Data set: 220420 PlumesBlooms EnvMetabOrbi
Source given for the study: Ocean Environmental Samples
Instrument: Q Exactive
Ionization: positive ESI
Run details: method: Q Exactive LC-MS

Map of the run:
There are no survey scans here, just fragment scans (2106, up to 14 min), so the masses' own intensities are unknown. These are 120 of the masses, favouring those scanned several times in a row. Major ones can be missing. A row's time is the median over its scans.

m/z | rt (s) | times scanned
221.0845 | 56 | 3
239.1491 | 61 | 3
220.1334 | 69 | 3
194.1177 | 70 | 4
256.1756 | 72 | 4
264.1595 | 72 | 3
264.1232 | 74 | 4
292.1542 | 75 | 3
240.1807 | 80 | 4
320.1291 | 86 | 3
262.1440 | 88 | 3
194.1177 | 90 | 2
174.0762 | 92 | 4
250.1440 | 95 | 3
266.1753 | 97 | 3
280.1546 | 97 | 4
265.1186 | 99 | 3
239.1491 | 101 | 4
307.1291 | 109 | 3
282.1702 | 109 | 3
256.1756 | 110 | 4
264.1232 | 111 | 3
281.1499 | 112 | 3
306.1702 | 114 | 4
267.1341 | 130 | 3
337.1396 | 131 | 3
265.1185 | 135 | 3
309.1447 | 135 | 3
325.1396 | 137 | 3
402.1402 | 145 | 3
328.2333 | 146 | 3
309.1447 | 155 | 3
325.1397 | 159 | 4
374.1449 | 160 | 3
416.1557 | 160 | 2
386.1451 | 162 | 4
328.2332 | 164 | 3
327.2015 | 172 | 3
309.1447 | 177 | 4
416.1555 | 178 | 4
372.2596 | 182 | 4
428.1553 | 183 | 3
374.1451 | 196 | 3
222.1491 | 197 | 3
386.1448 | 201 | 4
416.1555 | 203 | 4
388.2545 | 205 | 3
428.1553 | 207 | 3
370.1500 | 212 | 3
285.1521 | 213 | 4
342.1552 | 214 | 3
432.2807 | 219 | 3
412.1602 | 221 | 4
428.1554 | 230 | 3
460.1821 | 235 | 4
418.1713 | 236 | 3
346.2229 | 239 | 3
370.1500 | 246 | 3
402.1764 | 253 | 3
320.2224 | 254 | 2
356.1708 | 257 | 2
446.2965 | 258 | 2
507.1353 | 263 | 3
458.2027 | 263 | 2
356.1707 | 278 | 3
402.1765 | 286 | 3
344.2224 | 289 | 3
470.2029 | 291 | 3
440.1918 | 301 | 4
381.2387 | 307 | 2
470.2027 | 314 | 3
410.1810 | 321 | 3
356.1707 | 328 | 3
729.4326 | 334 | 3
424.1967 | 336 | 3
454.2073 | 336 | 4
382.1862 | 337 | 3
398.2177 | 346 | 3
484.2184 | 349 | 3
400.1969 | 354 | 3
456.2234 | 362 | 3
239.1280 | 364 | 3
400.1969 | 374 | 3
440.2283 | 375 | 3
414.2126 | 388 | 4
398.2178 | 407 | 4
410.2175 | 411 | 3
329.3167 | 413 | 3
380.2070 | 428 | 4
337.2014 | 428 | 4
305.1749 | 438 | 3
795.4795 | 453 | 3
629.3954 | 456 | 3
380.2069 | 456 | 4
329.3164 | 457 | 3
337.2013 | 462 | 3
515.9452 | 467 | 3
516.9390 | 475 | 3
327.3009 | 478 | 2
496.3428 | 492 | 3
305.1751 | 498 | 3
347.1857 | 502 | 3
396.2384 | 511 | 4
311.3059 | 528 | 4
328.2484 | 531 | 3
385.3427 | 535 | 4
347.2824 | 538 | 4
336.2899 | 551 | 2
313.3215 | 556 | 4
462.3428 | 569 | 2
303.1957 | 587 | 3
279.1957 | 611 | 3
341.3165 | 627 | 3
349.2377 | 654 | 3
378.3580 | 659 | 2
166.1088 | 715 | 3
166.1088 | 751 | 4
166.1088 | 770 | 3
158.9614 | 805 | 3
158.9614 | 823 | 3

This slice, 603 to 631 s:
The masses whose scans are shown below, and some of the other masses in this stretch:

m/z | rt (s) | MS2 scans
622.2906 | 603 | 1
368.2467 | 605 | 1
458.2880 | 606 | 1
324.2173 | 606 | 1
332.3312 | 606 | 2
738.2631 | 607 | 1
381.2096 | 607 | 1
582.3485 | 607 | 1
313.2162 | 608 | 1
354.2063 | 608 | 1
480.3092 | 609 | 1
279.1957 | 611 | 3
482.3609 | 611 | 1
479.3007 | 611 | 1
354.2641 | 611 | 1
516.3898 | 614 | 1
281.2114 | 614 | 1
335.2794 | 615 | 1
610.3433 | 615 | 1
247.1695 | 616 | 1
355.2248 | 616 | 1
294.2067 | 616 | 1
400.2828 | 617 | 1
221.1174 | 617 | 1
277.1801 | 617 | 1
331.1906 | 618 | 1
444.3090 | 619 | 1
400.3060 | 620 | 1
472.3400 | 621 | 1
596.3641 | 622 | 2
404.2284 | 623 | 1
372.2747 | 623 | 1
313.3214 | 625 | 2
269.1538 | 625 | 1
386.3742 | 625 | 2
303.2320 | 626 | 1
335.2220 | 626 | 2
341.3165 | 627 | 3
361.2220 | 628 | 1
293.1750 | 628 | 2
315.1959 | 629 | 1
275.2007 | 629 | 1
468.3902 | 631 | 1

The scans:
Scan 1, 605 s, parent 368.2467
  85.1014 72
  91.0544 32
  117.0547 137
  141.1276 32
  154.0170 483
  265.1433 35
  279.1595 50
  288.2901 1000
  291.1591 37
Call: C17H38NO5S+; most likely C17H37NO5S as [M+H]+. No structure assigned.
Peak formulas, by exact mass: 288.2901 C17H38NO2+ | 154.0170 C3H8NO4S+ | 117.0547 C5H9O3+ | 85.1014 C6H13+

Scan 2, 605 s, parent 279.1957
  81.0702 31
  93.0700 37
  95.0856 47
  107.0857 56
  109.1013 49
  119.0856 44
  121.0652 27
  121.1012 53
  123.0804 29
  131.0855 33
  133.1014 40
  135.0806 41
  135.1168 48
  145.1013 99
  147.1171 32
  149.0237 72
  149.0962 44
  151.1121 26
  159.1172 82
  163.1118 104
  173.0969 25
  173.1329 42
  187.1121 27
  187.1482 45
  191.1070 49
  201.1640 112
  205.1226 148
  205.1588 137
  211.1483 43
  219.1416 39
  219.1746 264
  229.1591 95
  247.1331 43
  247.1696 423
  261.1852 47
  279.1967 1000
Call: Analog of Methyl jasmonate (CCC=CCC1C(=O)CCC1CC(=O)OC); mass difference +54.0470, +C4H6. So [M+H]+ of C17H26O3. The link is tentative.
Peak formulas, by exact mass: 279.1967 precursor | 261.1852 C17H25O2+ | 247.1696 C16H23O2+ | 229.1591 C16H21O+ | 219.1746 C15H23O+ | 205.1588 C14H21O+ | 205.1226 C13H17O2+ | 201.1640 C15H21+ | 191.1070 C12H15O2+ | 187.1482 C14H19+ | 173.1329 C13H17+ | 163.1118 C11H15O+ | 159.1172 C12H15+ | 151.1121 C10H15O+ | 149.0962 C10H13O+ | 147.1171 C11H15+ | 145.1013 C11H13+ | 135.1168 C10H15+ | 133.1014 C10H13+ | 131.0855 C10H11+ | 123.0804 C8H11O+ | 121.1012 C9H13+ | 119.0856 C9H11+ | 109.1013 C8H13+ | 107.0857 C8H11+ | 95.0856 C7H11+ | 93.0700 C7H9+ | 81.0702 C6H9+

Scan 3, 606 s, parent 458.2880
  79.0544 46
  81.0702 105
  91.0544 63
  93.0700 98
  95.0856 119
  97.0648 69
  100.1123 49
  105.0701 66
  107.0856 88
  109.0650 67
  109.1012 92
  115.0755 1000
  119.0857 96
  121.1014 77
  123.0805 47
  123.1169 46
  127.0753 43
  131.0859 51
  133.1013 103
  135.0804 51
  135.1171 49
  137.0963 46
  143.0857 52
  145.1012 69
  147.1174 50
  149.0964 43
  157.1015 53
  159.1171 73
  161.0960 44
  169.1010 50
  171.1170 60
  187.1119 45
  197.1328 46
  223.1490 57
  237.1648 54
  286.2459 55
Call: Small ions: 171.1170 C13H15+, 169.1010 C13H13+, 159.1171 C12H15+, 157.1015 C12H13+, 145.1012 C11H13+, 143.0857 C11H11+, 135.0804 C9H11O+, 133.1013 C10H13+, 131.0859 C10H11+, 121.1014 C9H13+, 119.0857 C9H11+, 115.0755 C6H11O2+, 109.1012 C8H13+, 109.0650 C7H9O+, 107.0856 C8H11+, 105.0701 C8H9+, 97.0648 C6H9O+, 95.0856 C7H11+, 93.0700 C7H9+, 91.0544 C7H7+, 81.0702 C6H9+. Formula candidates: C20H45NO8P+, score 0.18.

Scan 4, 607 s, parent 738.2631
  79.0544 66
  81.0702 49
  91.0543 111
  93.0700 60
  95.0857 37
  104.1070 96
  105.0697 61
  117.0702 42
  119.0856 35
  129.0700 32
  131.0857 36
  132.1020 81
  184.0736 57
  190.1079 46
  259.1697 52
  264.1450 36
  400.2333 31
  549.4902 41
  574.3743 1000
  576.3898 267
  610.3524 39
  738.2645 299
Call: Small ions: 132.1020 C6H14NO2+, 105.0697 C8H9+, 104.1070 C5H14NO+, 93.0700 C7H9+, 91.0543 C7H7+, 79.0544 C6H7+.

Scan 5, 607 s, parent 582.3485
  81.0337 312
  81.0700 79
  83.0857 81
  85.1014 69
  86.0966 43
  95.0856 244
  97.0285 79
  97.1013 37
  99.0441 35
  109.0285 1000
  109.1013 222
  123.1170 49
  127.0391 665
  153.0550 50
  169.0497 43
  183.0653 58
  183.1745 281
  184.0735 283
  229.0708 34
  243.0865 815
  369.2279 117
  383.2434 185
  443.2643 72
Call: C27H52NO12+; most likely C27H48O12 as [M+NH4]+. No structure assigned. Likely class: Saccharolipids.
Peak formulas, by exact mass: 243.0865 C11H15O6+ | 183.1745 C12H23O+ | 183.0653 C9H11O4+ | 169.0497 C8H9O4+ | 153.0550 C8H9O3+ | 127.0391 C6H7O3+ | 123.1170 C9H15+ | 109.1013 C8H13+ | 109.0285 C6H5O2+ | 97.0285 C5H5O2+ | 95.0856 C7H11+ | 85.1014 C6H13+ | 83.0857 C6H11+ | 81.0700 C6H9+ | 81.0337 C5H5O+

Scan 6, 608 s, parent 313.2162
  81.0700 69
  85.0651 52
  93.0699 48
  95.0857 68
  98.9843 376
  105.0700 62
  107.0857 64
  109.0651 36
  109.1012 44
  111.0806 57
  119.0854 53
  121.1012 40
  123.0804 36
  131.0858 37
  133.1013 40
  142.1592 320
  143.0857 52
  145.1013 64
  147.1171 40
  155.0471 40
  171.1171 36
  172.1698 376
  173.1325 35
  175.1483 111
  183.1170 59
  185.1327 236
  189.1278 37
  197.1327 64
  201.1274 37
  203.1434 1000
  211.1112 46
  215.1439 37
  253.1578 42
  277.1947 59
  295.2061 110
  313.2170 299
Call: The ion is C21H29O2+.
Peak formulas, by exact mass: 313.2170 precursor | 295.2061 C21H27O+ | 277.1947 C21H25+ | 211.1112 C15H15O+ | 203.1434 C14H19O+ | 197.1327 C15H17+ | 185.1327 C14H17+ | 183.1170 C14H15+ | 175.1483 C13H19+ | 145.1013 C11H13+ | 143.0857 C11H11+ | 133.1013 C10H13+ | 121.1012 C9H13+ | 119.0854 C9H11+ | 111.0806 C7H11O+ | 109.1012 C8H13+ | 107.0857 C8H11+ | 105.0700 C8H9+ | 95.0857 C7H11+ | 93.0699 C7H9+ | 85.0651 C5H9O+ | 81.0700 C6H9+

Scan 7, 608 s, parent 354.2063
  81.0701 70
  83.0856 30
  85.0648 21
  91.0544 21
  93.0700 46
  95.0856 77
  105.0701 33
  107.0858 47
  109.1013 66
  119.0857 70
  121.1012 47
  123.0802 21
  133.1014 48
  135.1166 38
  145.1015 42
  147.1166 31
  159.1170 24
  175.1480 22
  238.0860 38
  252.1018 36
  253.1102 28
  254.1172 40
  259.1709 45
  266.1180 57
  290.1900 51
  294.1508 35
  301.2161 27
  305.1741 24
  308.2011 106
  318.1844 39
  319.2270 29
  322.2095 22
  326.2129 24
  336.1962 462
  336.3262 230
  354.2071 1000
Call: The ion is C22H28NO3+.
Peak formulas, by exact mass: 354.2071 precursor | 336.1962 C22H26NO2+ | 308.2011 C21H26NO+ | 290.1900 C21H24N+ | 266.1180 C17H16NO2+ | 254.1172 C16H16NO2+ | 252.1018 C16H14NO2+ | 238.0860 C15H12NO2+ | 175.1480 C13H19+ | 159.1170 C12H15+ | 147.1166 C11H15+ | 145.1015 C11H13+ | 135.1166 C10H15+ | 133.1014 C10H13+ | 123.0802 C8H11O+ | 121.1012 C9H13+ | 119.0857 C9H11+ | 109.1013 C8H13+ | 107.0858 C8H11+ | 105.0701 C8H9+ | 95.0856 C7H11+ | 93.0700 C7H9+ | 91.0544 C7H7+ | 85.0648 C5H9O+ | 83.0856 C6H11+ | 81.0701 C6H9+

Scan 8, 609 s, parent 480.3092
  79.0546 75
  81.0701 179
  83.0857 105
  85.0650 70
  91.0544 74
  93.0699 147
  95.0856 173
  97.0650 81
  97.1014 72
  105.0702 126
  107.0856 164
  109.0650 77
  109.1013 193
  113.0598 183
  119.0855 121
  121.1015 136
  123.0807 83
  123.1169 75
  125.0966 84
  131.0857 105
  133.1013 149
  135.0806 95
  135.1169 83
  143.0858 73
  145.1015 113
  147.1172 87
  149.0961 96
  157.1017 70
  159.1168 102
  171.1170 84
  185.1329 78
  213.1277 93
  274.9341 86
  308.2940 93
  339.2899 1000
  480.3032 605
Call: [M+H]+ of LPE 18:1, C23H46NO7P (rule-based lipid annotation).
Peak formulas, by exact mass: 339.2899 C21H39O3+ | 213.1277 C15H17O+ | 185.1329 C14H17+ | 171.1170 C13H15+ | 159.1168 C12H15+ | 157.1017 C12H13+ | 149.0961 C10H13O+ | 147.1172 C11H15+ | 145.1015 C11H13+ | 143.0858 C11H11+ | 135.1169 C10H15+ | 135.0806 C9H11O+ | 133.1013 C10H13+ | 131.0857 C10H11+ | 125.0966 C8H13O+ | 123.1169 C9H15+ | 123.0807 C8H11O+ | 121.1015 C9H13+ | 119.0855 C9H11+ | 113.0598 C6H9O2+ | 109.1013 C8H13+ | 109.0650 C7H9O+ | 107.0856 C8H11+ | 105.0702 C8H9+ | 97.1014 C7H13+ | 97.0650 C6H9O+ | 95.0856 C7H11+ | 93.0699 C7H9+ | 91.0544 C7H7+ | 85.0650 C5H9O+ | 83.0857 C6H11+ | 81.0701 C6H9+ | 79.0546 C6H7+

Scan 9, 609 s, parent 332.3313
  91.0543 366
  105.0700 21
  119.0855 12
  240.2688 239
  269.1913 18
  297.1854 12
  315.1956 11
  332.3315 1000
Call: [M]+ of C23H42N: Benzyl-dimethyl-tetradecylammonium, CCCCCCCCCCCCCC[N+](C)(C)Cc1ccccc1, or an isomer much like it. Likely class: Benzene and substituted derivatives.
Peak formulas, by exact mass: 332.3315 precursor | 240.2688 C16H34N+ | 105.0700 C8H9+ | 91.0543 C7H7+

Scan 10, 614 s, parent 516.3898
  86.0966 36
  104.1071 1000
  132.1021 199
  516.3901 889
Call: Tentatively LDGCC 18:1, CCCCCCCCC=CCCCCCCCC(=O)OCC(O)COC(OCC[N+](C)(C)C)C(=O)[O-] or a related isomer (C28H53NO7, [M+H]+).
Peak formulas, by exact mass: 516.3901 precursor | 132.1021 C6H14NO2+ | 104.1071 C5H14NO+

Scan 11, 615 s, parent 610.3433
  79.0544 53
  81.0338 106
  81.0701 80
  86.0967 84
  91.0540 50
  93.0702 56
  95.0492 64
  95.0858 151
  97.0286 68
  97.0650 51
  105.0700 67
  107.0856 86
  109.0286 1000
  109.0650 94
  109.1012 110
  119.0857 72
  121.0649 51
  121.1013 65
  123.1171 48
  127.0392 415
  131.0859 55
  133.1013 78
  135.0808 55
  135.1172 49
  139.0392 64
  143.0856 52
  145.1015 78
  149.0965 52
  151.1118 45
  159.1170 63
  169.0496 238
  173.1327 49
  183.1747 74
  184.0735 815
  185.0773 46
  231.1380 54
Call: Small ions: 169.0496 C8H9O4+, 159.1170 C12H15+, 149.0965 C10H13O+, 145.1015 C11H13+, 143.0856 C11H11+, 139.0392 C7H7O3+, 135.0808 C9H11O+, 133.1013 C10H13+, 131.0859 C10H11+, 127.0392 C6H7O3+, 121.1013 C9H13+, 121.0649 C8H9O+, 119.0857 C9H11+, 109.1012 C8H13+, 109.0650 C7H9O+, 109.0286 C6H5O2+, 107.0856 C8H11+, 105.0700 C8H9+, 97.0650 C6H9O+, 97.0286 C5H5O2+, 95.0858 C7H11+, 95.0492 C6H7O+, 93.0702 C7H9+, 91.0540 C7H7+, 86.0967 C5H12N+, 81.0701 C6H9+, 81.0338 C5H5O+, 79.0544 C6H7+.

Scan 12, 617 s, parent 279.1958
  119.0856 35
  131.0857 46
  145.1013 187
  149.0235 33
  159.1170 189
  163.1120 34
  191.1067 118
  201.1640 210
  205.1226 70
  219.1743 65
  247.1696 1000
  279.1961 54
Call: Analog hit: Methyl jasmonate | CCC=CCC1C(=O)CCC1CC(=O)OC | [M+H]+ | delta +54.0470 | +C4H6. That gives C17H26O3 ([M+H]+). The link is tentative.
Peak formulas, by exact mass: 279.1961 precursor | 247.1696 C16H23O2+ | 219.1743 C15H23O+ | 205.1226 C13H17O2+ | 201.1640 C15H21+ | 191.1067 C12H15O2+ | 163.1120 C11H15O+ | 159.1170 C12H15+ | 145.1013 C11H13+ | 131.0857 C10H11+ | 119.0856 C9H11+

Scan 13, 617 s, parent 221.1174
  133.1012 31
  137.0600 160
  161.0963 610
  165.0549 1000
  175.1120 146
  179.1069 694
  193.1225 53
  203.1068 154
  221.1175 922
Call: The ion is C13H17O3+.
Peak formulas, by exact mass: 221.1175 precursor | 203.1068 C13H15O2+ | 193.1225 C12H17O2+ | 179.1069 C11H15O2+ | 175.1120 C12H15O+ | 165.0549 C9H9O3+ | 161.0963 C11H13O+ | 137.0600 C8H9O2+

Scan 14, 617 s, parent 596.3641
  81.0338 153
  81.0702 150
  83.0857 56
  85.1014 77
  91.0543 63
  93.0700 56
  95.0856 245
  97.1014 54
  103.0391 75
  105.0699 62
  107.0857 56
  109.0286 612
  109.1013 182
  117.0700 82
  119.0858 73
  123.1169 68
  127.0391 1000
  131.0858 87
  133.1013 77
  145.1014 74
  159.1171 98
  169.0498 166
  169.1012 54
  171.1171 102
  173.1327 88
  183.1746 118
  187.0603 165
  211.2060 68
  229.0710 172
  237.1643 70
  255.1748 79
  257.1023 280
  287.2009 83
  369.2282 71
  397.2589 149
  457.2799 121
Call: C28H54NO12+; most likely C28H50O12 as [M+NH4]+. No structure assigned. Likely class: Saccharolipids.
Structure candidates for C28H50O12 [M+NH4]+, most likely first: Ustilipid F3, CCCCCCCCCCCCCC(=O)OC1C(OC(C)=O)C(CO)OC(OCC(O)C(O)CO)C1OC(C)=O, p=0.07 | CCCCCCCCCCCCCC(=O)OC1C(O)C(COC(C)=O)OC(OCC(O)C(O)CO)C1OC(C)=O (in silico), p=0.03 | something else, p=0.90
Peak formulas, by exact mass: 287.2009 C19H27O2+ | 257.1023 C12H17O6+ | 255.1748 C18H23O+ | 237.1643 C18H21+ | 229.0710 C10H13O6+ | 211.2060 C14H27O+ | 187.0603 C8H11O5+ | 183.1746 C12H23O+ | 173.1327 C13H17+ | 171.1171 C13H15+ | 169.1012 C13H13+ | 169.0498 C8H9O4+ | 159.1171 C12H15+ | 145.1014 C11H13+ | 133.1013 C10H13+ | 131.0858 C10H11+ | 127.0391 C6H7O3+ | 123.1169 C9H15+ | 119.0858 C9H11+ | 117.0700 C9H9+ | 109.1013 C8H13+ | 109.0286 C6H5O2+ | 107.0857 C8H11+ | 105.0699 C8H9+ | 103.0391 C4H7O3+ | 97.1014 C7H13+ | 95.0856 C7H11+ | 93.0700 C7H9+ | 91.0543 C7H7+ | 85.1014 C6H13+ | 83.0857 C6H11+ | 81.0702 C6H9+ | 81.0338 C5H5O+

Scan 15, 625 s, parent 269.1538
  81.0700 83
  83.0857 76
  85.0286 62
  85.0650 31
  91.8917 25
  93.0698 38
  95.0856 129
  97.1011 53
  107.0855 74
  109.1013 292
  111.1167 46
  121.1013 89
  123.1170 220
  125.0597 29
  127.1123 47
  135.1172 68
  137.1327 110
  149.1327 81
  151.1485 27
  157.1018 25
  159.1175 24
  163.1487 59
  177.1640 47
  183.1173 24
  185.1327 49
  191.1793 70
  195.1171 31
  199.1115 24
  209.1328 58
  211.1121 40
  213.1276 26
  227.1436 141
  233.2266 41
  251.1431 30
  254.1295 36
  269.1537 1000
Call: The ion is C18H21O2+.
Peak formulas, by exact mass: 269.1537 precursor | 254.1295 C17H18O2+• | 251.1431 C18H19O+ | 227.1436 C16H19O+ | 213.1276 C15H17O+ | 211.1121 C15H15O+ | 209.1328 C16H17+ | 199.1115 C14H15O+ | 195.1171 C15H15+ | 185.1327 C14H17+ | 183.1173 C14H15+ | 159.1175 C12H15+ | 157.1018 C12H13+ | 149.1327 C11H17+ | 137.1327 C10H17+ | 135.1172 C10H15+ | 127.1123 C8H15O+ | 125.0597 C7H9O2+ | 123.1170 C9H15+ | 121.1013 C9H13+ | 111.1167 C8H15+ | 109.1013 C8H13+ | 107.0855 C8H11+ | 97.1011 C7H13+ | 95.0856 C7H11+ | 93.0698 C7H9+ | 85.0650 C5H9O+ | 85.0286 C4H5O2+ | 83.0857 C6H11+ | 81.0700 C6H9+

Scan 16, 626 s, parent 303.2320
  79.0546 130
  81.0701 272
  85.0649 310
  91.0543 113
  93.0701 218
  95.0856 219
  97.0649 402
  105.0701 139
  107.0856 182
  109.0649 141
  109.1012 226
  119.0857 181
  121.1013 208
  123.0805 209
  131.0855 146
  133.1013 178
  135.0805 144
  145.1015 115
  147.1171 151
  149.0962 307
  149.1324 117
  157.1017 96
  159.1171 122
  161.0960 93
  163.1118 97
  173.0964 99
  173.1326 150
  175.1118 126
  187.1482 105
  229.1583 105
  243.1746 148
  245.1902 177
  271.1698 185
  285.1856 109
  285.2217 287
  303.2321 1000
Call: The ion is C20H31O2+.
Peak formulas, by exact mass: 303.2321 precursor | 285.2217 C20H29O+ | 245.1902 C17H25O+ | 243.1746 C17H23O+ | 229.1583 C16H21O+ | 187.1482 C14H19+ | 175.1118 C12H15O+ | 173.1326 C13H17+ | 173.0964 C12H13O+ | 163.1118 C11H15O+ | 161.0960 C11H13O+ | 159.1171 C12H15+ | 157.1017 C12H13+ | 149.1324 C11H17+ | 149.0962 C10H13O+ | 147.1171 C11H15+ | 145.1015 C11H13+ | 135.0805 C9H11O+ | 133.1013 C10H13+ | 131.0855 C10H11+ | 123.0805 C8H11O+ | 121.1013 C9H13+ | 119.0857 C9H11+ | 109.1012 C8H13+ | 109.0649 C7H9O+ | 107.0856 C8H11+ | 105.0701 C8H9+ | 97.0649 C6H9O+ | 95.0856 C7H11+ | 93.0701 C7H9+ | 91.0543 C7H7+ | 85.0649 C5H9O+ | 81.0701 C6H9+ | 79.0546 C6H7+

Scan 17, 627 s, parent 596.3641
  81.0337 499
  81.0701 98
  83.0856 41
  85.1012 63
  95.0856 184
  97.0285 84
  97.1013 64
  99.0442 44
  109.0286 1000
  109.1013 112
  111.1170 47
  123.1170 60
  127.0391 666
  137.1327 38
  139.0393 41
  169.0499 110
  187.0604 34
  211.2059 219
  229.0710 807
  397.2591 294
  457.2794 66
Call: C28H54NO12+; most likely C28H50O12 as [M+NH4]+. No structure assigned. Likely class: Saccharolipids.
Structure candidates for C28H50O12 [M+NH4]+, most likely first: Ustilipid F3, CCCCCCCCCCCCCC(=O)OC1C(OC(C)=O)C(CO)OC(OCC(O)C(O)CO)C1OC(C)=O, p=0.07 | CCCCCCCCCCCCCC(=O)OC1C(O)C(COC(C)=O)OC(OCC(O)C(O)CO)C1OC(C)=O (in silico), p=0.03 | something else, p=0.90
Peak formulas, by exact mass: 229.0710 C10H13O6+ | 211.2059 C14H27O+ | 169.0499 C8H9O4+ | 139.0393 C7H7O3+ | 127.0391 C6H7O3+ | 123.1170 C9H15+ | 111.1170 C8H15+ | 109.1013 C8H13+ | 109.0286 C6H5O2+ | 99.0442 C5H7O2+ | 97.1013 C7H13+ | 97.0285 C5H5O2+ | 95.0856 C7H11+ | 85.1012 C6H13+ | 83.0856 C6H11+ | 81.0701 C6H9+ | 81.0337 C5H5O+

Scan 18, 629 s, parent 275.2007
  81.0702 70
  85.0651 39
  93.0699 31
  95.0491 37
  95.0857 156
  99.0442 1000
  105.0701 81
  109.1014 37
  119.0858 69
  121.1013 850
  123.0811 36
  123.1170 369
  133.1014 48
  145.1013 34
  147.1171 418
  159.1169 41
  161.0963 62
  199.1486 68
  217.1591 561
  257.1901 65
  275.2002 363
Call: The ion is C18H27O2+.
Peak formulas, by exact mass: 275.2002 precursor | 257.1901 C18H25O+ | 217.1591 C15H21O+ | 199.1486 C15H19+ | 161.0963 C11H13O+ | 159.1169 C12H15+ | 147.1171 C11H15+ | 133.1014 C10H13+ | 123.1170 C9H15+ | 121.1013 C9H13+ | 119.0858 C9H11+ | 105.0701 C8H9+ | 99.0442 C5H7O2+ | 95.0857 C7H11+ | 81.0702 C6H9+

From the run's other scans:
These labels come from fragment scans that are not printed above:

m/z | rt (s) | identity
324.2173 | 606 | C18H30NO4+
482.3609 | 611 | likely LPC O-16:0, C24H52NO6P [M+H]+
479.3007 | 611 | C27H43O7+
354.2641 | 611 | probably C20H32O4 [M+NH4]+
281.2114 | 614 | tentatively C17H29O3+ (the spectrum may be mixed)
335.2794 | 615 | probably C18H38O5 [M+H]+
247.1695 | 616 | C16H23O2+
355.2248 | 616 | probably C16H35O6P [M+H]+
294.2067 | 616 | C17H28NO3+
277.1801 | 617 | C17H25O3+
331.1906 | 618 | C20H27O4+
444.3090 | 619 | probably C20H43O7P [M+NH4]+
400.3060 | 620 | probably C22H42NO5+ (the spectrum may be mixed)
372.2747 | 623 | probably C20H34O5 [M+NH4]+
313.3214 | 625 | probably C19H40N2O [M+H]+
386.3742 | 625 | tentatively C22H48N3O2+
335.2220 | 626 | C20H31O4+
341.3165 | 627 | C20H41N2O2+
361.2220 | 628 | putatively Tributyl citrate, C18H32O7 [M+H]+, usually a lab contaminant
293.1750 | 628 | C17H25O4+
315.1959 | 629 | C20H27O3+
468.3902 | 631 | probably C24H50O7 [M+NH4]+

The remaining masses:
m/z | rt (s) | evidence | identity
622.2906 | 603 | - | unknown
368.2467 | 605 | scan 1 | probably C17H37NO5S [M+H]+
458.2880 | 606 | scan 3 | unknown
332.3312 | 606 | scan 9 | Benzyl-dimethyl-tetradecylammonium or an isomer, C23H42N [M]+, usually a lab contaminant
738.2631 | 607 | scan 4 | unknown
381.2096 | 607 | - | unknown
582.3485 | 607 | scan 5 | probably C27H48O12 [M+NH4]+
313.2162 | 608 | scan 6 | C21H29O2+
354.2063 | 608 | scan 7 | C22H28NO3+
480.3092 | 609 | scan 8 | LPE 18:1, C23H46NO7P [M+H]+
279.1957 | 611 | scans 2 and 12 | probably C17H26O3 [M+H]+
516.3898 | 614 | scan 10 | tentatively LDGCC 18:1 or an isomer, C28H53NO7 [M+H]+
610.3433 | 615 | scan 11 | unknown
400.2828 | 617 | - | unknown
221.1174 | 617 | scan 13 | C13H17O3+
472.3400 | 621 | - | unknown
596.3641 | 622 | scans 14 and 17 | probably C28H50O12 [M+NH4]+
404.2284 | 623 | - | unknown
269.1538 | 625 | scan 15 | C18H21O2+
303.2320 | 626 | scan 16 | C20H31O2+
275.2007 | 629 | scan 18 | C18H27O2+